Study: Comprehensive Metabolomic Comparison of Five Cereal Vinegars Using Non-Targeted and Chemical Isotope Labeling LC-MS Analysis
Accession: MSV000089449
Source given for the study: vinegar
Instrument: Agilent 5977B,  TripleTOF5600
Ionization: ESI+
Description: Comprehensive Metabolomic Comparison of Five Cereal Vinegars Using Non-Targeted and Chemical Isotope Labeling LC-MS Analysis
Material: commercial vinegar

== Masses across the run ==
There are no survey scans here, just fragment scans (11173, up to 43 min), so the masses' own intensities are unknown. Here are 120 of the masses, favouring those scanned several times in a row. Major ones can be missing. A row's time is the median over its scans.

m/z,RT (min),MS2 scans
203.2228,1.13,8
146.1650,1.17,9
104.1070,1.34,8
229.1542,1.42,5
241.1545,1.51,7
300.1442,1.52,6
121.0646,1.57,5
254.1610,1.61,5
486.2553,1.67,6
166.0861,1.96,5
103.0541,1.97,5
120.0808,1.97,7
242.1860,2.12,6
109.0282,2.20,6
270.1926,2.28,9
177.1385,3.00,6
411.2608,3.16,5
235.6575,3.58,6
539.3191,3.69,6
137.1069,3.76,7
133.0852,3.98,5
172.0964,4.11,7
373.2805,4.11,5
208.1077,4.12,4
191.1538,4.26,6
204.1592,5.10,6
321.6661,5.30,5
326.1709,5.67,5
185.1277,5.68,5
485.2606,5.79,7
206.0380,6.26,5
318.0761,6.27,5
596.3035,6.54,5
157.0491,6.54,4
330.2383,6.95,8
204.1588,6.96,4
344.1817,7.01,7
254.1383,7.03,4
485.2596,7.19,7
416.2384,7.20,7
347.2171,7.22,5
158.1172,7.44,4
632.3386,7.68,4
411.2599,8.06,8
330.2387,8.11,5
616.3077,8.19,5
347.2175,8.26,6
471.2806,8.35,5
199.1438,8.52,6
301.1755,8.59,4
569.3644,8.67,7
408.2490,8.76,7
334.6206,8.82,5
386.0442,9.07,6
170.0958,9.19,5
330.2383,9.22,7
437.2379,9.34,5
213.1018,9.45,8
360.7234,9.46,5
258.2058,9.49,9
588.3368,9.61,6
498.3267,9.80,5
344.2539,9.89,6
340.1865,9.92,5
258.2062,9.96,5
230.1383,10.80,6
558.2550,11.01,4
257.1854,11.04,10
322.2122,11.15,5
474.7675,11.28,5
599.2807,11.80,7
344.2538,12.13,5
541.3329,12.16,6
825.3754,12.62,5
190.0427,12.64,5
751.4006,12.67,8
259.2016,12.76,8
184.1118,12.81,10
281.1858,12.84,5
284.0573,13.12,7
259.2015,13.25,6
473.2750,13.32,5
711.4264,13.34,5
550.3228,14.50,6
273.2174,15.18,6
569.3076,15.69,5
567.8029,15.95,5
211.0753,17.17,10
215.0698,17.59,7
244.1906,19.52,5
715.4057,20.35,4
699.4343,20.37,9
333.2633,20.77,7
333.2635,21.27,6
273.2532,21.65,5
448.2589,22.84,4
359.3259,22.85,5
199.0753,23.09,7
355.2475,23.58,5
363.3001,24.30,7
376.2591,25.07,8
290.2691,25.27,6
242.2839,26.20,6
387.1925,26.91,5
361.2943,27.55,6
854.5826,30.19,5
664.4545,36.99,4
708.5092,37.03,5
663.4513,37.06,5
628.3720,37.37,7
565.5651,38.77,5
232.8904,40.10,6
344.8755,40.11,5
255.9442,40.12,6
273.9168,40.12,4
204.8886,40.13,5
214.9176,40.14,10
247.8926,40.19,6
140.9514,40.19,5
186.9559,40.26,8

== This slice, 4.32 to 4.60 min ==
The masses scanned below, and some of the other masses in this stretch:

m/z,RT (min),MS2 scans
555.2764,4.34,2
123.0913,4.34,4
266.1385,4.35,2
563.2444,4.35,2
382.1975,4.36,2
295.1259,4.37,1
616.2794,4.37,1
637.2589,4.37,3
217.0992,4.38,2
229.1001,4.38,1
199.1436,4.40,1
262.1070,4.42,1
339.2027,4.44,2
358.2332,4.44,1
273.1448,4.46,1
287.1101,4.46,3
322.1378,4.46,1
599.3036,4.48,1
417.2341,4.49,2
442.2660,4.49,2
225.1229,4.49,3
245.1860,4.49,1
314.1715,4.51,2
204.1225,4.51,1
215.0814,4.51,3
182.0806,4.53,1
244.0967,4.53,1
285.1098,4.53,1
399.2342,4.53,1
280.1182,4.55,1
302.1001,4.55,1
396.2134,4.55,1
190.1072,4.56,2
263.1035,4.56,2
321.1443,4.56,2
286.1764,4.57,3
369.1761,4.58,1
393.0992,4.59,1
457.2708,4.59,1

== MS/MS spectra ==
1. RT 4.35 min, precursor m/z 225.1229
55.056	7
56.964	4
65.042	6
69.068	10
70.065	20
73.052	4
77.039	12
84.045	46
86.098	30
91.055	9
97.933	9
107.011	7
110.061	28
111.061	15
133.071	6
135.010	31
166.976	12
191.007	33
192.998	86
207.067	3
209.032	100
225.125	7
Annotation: C11H17N2O3+; most likely C11H16N2O3 as [M+H]+. No structure assigned. Much of the strong signal is not assigned to this ion.

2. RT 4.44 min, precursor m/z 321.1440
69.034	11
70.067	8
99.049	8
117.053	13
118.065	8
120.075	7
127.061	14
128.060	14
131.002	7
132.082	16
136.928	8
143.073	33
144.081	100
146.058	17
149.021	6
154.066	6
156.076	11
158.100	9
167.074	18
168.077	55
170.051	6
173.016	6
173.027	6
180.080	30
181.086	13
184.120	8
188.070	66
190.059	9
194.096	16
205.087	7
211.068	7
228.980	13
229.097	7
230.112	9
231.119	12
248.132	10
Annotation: Best ion formula, uncertain: C16H21N2O5+.
Peaks:
- 229.097 C13H13N2O2+
- 205.087 C12H13O3+
- 194.096 C14H12N+
- 188.070 C11H10NO2+
- 180.080 C13H10N+
- 168.077 C9H12O3+•
- 167.074 C12H9N+•
- 154.066 C11H8N+
- 144.081 C10H10N+
- 143.073 C10H9N+•
- 132.082 C9H10N+
- 118.065 C8H8N+
- 69.034 C4H5O+

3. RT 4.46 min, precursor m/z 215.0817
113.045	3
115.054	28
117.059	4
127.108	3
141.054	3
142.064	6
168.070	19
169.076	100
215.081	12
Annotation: Best ion formula, uncertain: C12H11N2O2+. This spectrum alone may not be enough to confirm it.
Peaks:
- 215.081 precursor
- 169.076 C11H9N2+
- 115.054 C9H7+

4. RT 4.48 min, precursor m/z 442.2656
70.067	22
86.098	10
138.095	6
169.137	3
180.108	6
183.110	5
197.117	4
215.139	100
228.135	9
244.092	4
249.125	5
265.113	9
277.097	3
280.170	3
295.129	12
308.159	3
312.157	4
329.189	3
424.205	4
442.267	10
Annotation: C20H36N5O6+; most likely C20H35N5O6 as [M+H]+. No structure assigned.
Peaks:
- 442.267 precursor
- 295.129 C14H19N2O5+
- 265.113 C8H17N4O6+
- 249.125 C13H17N2O3+
- 228.135 C10H18N3O3+
- 215.139 C10H19N2O3+
- 197.117 C11H17O3+
- 183.110 C4H15N4O4+

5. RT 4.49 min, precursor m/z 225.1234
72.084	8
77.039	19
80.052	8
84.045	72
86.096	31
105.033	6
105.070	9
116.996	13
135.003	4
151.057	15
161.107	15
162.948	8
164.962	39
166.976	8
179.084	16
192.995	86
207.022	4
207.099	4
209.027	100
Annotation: Best ion formula, uncertain: C11H17N2O3+. A better scan would help confirm this. Much of the strong signal is not assigned to this ion.

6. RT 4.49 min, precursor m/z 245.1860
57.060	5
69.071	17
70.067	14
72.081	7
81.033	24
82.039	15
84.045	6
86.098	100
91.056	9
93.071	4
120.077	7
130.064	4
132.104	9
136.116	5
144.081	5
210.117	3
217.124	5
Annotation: C12H25N2O3+; most likely C12H24N2O3 as [M+H]+. No structure assigned. Class: Carboxylic acids and derivatives.
Peaks:
- 93.071 C7H9+
- 86.098 C5H12N+
- 84.045 C4H6NO+
- 81.033 C5H5O+
- 72.081 C4H10N+

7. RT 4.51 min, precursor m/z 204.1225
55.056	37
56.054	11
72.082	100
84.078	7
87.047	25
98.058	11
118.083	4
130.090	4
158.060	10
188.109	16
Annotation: Composition C9H18NO4+; not identified further.

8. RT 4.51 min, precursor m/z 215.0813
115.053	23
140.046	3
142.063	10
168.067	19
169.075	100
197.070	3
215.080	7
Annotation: Best ion formula, uncertain: C12H11N2O2+. This spectrum alone may not be enough to confirm it.
Peaks:
- 215.080 precursor
- 169.075 C11H9N2+
- 168.067 C11H8N2+•

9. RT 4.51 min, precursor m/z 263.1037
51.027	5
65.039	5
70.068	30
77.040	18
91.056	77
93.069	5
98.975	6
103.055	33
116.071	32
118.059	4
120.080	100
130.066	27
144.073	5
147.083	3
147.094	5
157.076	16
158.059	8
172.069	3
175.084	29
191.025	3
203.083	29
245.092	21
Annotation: [M+H]+ of C13H14N2O4; a weak lead is O=C(O)CC1NC(=O)C(Cc2ccccc2)NC1=O or something close to it. Class: Carboxylic acids and derivatives.
Peaks:
- 245.092 C13H13N2O3+
- 203.083 C11H11N2O2+
- 158.059 C10H8NO+
- 157.076 C10H9N2+
- 130.066 C9H8N+
- 120.080 C8H10N+
- 116.071 C5H10NO2+
- 103.055 C8H7+
- 93.069 C7H9+
- 77.040 C6H5+
- 65.039 C5H5+

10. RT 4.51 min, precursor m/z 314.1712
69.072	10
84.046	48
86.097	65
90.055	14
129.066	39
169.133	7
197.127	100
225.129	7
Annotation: Composition C14H24N3O5+; not identified further.
Peaks:
- 197.127 C10H17N2O2+
- 169.133 C9H17N2O+
- 129.066 C5H9N2O2+
- 90.055 C3H8NO2+
- 86.097 C5H12N+
- 84.046 C4H6NO+

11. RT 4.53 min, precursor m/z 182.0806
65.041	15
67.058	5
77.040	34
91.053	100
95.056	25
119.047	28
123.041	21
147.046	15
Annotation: Best ion formula, uncertain: C9H12NO3+. This spectrum alone may not be enough to confirm it.

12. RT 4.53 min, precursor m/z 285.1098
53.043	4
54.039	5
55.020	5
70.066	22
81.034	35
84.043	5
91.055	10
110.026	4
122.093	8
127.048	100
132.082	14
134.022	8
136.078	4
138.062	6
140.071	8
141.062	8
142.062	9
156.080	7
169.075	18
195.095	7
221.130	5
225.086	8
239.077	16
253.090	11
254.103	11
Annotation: Small ions: 140.071 C7H10NO2+, 91.055 C7H7+, 70.066 C4H8N+. Often a marker: 70.066 (proline immonium); isomers are possible.

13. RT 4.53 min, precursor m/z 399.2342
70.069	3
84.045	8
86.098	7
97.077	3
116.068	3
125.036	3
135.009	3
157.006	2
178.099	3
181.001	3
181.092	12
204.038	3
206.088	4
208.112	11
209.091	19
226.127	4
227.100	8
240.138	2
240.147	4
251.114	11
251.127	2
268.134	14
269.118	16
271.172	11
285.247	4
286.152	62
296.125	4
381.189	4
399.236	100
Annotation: Small ions: 86.098 C5H12N+, 84.045 C4H6NO+.

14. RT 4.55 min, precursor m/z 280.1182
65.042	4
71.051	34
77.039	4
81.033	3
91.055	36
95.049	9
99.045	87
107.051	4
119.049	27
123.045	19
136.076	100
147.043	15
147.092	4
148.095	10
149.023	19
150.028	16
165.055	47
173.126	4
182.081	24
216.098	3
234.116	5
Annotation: C14H18NO5+; most likely C14H17NO5 as [M+H]+. No structure assigned. Class: Carboxylic acids and derivatives.
Peaks:
- 182.081 C9H12NO3+
- 165.055 C9H9O3+
- 149.023 C8H5O3+
- 136.076 C8H10NO+
- 123.045 C7H7O2+
- 119.049 C8H7O+
- 99.045 C5H7O2+
- 95.049 C6H7O+
- 91.055 C7H7+
- 77.039 C6H5+
Structure candidates for C14H17NO5 [M+H]+, most likely first:
- CC(=O)CCC(=O)NC(Cc1ccc(O)cc1)C(=O)O (in silico): 0.10
- something else: 0.90

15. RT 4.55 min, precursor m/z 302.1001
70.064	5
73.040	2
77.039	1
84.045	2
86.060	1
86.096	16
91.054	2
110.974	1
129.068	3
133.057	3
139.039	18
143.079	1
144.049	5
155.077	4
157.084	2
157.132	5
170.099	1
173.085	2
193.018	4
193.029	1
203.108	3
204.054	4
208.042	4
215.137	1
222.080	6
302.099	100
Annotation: Comes out with scan 14, and together they fit one molecule, C14H17NO5, as [M+H]+ there and [M+Na]+ here. So this ion is probably C14H17NNaO5+.
Peaks:
- 302.099 precursor
- 203.108 C13H15O2+
- 139.039 C7H7O3+
- 91.054 C7H7+
- 86.096 C5H12N+
- 86.060 C4H8NO+
- 84.045 C4H6NO+
- 77.039 C6H5+
- 70.064 C4H8N+

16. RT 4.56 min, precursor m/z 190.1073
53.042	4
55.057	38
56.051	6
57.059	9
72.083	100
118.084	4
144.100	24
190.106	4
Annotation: Best ion formula, uncertain: C8H16NO4+. This spectrum alone may not be enough to confirm it. Much of the strong signal is not assigned to this ion.

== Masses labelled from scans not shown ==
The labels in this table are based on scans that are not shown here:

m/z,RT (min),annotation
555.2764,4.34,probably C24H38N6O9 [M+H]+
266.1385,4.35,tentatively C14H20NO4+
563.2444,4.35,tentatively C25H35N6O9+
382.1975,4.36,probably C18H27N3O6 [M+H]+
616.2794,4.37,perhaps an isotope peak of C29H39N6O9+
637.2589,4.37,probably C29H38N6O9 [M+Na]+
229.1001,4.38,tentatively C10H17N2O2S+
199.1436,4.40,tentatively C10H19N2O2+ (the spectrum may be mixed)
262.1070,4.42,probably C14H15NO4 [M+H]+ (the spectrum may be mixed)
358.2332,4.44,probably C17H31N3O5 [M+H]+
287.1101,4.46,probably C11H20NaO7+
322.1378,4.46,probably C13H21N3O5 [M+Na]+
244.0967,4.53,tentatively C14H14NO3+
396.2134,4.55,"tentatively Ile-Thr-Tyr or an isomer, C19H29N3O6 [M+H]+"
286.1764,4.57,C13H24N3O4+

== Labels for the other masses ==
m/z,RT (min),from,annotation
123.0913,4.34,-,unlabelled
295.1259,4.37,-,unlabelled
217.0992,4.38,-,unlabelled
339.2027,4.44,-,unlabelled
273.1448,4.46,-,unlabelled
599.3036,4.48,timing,probably [2M+H]+ of the molecule that gives 322.1378 (C13H21N3O5)
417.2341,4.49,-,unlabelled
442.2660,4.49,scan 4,probably C20H35N5O6 [M+H]+
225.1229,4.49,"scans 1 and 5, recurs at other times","probably C11H16N2O3 [M+H]+ (the spectrum may be mixed) (perhaps background, or a peak's tail)"
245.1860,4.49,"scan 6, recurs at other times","probably C12H24N2O3 [M+H]+ (perhaps background, or a peak's tail)"
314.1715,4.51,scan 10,C14H24N3O5+
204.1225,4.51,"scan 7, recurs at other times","probably C9H18NO4+ (perhaps background, or a peak's tail)"
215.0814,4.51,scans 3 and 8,tentatively C12H11N2O2+
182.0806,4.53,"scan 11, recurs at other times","tentatively C9H12NO3+ (perhaps background, or a peak's tail)"
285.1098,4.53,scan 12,unlabelled
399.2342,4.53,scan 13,unlabelled
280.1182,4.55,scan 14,probably C14H17NO5 [M+H]+
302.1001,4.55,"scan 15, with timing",probably [M+Na]+ of the molecule that gives 280.1182 (C14H17NO5)
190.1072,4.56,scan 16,tentatively C8H16NO4+ (the spectrum may be mixed)
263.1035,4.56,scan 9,"tentatively O=C(O)CC1NC(=O)C(Cc2ccccc2)NC1=O or an isomer, C13H14N2O4 [M+H]+"
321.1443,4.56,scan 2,tentatively C16H21N2O5+
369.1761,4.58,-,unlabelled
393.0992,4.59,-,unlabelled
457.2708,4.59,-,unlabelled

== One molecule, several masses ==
- At 4.46 min, 2 masses probably come from one molecule, C13H21N3O5: 322.1378 [M+Na]+ and 599.3036 [2M+H]+.
- At 4.55 min, 2 masses probably come from one molecule, C14H17NO5: 280.1182 [M+H]+ and 302.1001 [M+Na]+.